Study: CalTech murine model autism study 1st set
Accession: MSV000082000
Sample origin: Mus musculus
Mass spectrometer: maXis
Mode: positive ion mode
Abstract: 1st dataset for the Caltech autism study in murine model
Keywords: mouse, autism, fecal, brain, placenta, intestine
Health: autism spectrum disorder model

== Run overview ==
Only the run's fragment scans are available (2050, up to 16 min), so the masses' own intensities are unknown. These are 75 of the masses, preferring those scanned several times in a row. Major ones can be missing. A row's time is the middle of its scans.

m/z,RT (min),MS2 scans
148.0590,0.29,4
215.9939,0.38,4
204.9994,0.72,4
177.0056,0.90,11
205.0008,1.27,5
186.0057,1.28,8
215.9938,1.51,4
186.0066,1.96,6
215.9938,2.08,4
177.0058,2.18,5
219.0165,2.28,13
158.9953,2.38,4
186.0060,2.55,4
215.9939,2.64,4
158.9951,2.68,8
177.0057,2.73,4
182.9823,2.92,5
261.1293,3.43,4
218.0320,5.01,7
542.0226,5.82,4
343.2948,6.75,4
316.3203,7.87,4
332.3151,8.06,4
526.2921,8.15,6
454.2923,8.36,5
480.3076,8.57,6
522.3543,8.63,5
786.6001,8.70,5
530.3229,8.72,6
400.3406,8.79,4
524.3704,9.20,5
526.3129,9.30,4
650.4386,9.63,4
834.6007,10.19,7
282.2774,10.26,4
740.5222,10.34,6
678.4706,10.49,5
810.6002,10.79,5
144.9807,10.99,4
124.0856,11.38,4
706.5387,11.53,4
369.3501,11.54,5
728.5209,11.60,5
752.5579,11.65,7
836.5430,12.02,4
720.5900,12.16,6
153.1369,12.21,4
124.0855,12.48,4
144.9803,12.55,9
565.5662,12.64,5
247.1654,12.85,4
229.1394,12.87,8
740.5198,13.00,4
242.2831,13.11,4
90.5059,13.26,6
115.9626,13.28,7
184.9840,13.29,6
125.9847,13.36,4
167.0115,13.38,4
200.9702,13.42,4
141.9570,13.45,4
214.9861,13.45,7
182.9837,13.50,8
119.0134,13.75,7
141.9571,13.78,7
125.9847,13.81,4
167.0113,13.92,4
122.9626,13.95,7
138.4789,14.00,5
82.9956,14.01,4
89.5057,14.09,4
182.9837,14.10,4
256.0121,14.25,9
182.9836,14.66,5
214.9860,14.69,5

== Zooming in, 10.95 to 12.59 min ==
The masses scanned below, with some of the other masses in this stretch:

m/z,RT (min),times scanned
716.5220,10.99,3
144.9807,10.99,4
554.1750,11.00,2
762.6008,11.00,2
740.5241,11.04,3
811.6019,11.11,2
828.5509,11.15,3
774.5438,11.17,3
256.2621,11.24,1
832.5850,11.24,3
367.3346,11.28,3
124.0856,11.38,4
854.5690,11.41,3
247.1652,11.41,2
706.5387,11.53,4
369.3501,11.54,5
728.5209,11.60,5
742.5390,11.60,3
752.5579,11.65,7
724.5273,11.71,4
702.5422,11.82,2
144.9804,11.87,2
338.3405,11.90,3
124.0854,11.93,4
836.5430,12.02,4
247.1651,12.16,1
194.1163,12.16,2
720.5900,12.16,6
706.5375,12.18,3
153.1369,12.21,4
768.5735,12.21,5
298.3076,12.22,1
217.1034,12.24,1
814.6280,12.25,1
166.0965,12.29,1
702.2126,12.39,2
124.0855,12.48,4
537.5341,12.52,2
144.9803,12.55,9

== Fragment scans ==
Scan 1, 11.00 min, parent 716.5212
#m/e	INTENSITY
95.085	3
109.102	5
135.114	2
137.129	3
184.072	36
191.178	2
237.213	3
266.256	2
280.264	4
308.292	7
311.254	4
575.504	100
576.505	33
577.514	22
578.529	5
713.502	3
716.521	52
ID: The ion is C39H75NO8P+.

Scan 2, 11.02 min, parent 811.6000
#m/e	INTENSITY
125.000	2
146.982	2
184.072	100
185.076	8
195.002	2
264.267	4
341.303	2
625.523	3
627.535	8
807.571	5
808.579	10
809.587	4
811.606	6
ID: Tentatively the lipid PC 38:4 (C46H84NO8P, [M+H]+). The selected precursor is its M+1 isotope peak. (p = 0.61)

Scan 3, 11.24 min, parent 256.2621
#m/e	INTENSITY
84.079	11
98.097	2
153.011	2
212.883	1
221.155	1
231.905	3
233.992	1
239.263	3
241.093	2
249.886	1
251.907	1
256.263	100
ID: Ranked ion formulas (unconfirmed): C16H34NO+, score 0.09. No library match.

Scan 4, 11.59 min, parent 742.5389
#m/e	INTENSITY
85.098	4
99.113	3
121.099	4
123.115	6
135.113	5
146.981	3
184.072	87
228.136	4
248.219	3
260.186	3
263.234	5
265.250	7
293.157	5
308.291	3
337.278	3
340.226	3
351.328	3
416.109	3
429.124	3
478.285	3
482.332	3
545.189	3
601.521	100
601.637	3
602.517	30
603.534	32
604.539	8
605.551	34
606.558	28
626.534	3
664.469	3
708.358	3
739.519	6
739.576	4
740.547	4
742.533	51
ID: The ion is C41H77NO8P+.

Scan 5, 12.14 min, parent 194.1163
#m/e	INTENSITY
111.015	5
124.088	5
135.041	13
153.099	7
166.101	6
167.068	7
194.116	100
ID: Ion formula probably C11H16NO2+. A better scan would help confirm this.

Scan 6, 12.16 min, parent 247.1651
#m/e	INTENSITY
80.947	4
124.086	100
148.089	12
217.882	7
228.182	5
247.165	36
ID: Ion formula probably C12H19N6+. A better scan would help confirm this. (p = 0.87).
Fragment ions: 247.165 C12H19N6+ precursor | 124.086 C6H10N3+ loss of C6H9N3

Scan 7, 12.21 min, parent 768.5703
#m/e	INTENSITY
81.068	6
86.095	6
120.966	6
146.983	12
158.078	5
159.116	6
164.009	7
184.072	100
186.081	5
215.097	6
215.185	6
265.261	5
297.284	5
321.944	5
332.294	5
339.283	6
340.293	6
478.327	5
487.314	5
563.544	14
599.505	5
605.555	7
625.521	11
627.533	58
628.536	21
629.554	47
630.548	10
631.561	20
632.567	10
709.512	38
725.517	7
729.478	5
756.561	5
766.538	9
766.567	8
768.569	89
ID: No confident formula. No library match.

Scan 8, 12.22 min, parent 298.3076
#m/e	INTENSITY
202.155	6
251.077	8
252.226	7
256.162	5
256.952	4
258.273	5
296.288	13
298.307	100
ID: Ion formula probably C19H40NO+. A better scan would help confirm this.

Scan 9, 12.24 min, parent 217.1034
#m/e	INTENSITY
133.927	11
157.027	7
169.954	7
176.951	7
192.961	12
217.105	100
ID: Reads as inorganic or metal-containing ion. A better scan would help confirm this. (p = 0.57)

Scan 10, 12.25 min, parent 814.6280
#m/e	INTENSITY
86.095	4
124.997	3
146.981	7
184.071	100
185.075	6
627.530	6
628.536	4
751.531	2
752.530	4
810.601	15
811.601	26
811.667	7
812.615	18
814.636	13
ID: Likely formula C46H88NO8P ([M+H]+, ion C46H89NO8P+). A better scan would help confirm this. (p = 0.84).
Fragment ions: 814.636 C46H89NO8P+ precursor | 184.071 C5H15NO4P+

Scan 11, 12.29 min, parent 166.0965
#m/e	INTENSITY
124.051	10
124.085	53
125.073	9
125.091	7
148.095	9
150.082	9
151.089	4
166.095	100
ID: Precursor loses C2H2O to 124.085. No confident formula. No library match.

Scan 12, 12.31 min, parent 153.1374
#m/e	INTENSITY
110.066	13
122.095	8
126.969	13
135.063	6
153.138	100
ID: Ion formula probably C9H17N2+. A better scan would help confirm this.

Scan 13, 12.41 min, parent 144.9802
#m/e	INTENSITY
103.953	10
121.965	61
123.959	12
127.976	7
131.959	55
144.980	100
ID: Reads as inorganic or metal-containing ion. (p = 0.80)

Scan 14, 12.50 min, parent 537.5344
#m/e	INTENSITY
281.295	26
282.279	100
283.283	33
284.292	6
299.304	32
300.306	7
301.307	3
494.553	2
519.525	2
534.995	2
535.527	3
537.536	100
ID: Ranked ion formulas (unconfirmed): C34H69N2O2+, score 0.81. The first would be C34H68N2O2 as [M+H]+. Under C34H69N2O2+: peaks explained: 299.304 C18H39N2O+, 284.292 C18H38NO+, 282.279 C18H36NO+, 281.295 C18H37N2+. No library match.

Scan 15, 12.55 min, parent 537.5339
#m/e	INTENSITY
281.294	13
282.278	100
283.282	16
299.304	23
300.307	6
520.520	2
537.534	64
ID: Tentatively N-[2-(hexadecanoylamino)ethyl]hexadecanamide, CCCCCCCCCCCCCCCC(=O)NCCNC(=O)CCCCCCCCCCCCCCC or a related isomer (C34H68N2O2, [M+H]+). (p = 0.68).
Fragment ions: 537.534 C34H69N2O2+ precursor | 299.304 C18H39N2O+ | 282.278 C18H36NO+ | 281.294 C18H37N2+

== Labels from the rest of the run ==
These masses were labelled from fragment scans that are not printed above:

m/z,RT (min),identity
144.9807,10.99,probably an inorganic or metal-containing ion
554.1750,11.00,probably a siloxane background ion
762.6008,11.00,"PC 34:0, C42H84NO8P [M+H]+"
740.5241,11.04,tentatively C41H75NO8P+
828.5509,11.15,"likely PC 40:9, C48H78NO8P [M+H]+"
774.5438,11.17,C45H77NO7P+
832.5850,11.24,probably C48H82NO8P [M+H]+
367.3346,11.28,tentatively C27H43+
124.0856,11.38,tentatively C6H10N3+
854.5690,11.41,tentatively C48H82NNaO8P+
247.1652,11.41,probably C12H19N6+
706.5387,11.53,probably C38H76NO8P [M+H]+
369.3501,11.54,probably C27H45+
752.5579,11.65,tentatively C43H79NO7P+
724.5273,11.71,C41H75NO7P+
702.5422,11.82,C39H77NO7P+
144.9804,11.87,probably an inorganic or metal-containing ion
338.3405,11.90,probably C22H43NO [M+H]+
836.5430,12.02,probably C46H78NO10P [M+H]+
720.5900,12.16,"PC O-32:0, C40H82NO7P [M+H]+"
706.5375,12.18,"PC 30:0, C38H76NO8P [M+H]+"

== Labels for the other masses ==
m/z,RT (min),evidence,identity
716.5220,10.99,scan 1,probably C39H75NO8P+
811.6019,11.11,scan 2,perhaps an isotope peak of C46H85NO8P+
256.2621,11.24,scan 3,unknown
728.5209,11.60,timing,probably [M+Na]+ of the molecule that gives 706.5387 (C38H76NO8P)
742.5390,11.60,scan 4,probably C41H77NO8P+
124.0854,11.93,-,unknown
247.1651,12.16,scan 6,tentatively C12H19N6+
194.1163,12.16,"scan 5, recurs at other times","tentatively C11H16NO2+ (perhaps background, or a peak's tail)"
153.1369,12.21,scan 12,tentatively C9H17N2+
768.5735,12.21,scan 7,unknown
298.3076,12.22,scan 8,tentatively C19H40NO+
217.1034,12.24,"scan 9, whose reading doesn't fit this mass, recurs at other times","unknown (perhaps background, or a peak's tail)"
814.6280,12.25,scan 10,probably C46H88NO8P [M+H]+
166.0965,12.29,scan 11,unknown
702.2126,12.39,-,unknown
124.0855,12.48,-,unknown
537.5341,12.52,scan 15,"tentatively N-[2-(hexadecanoylamino)ethyl]hexadecanamide or an isomer, C34H68N2O2 [M+H]+, usually a lab contaminant"
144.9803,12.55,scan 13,probably an inorganic or metal-containing ion

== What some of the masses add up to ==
- At 11.53 min, 2 masses probably come from one molecule, C38H76NO8P: 706.5387 [M+H]+ and 728.5209 [M+Na]+.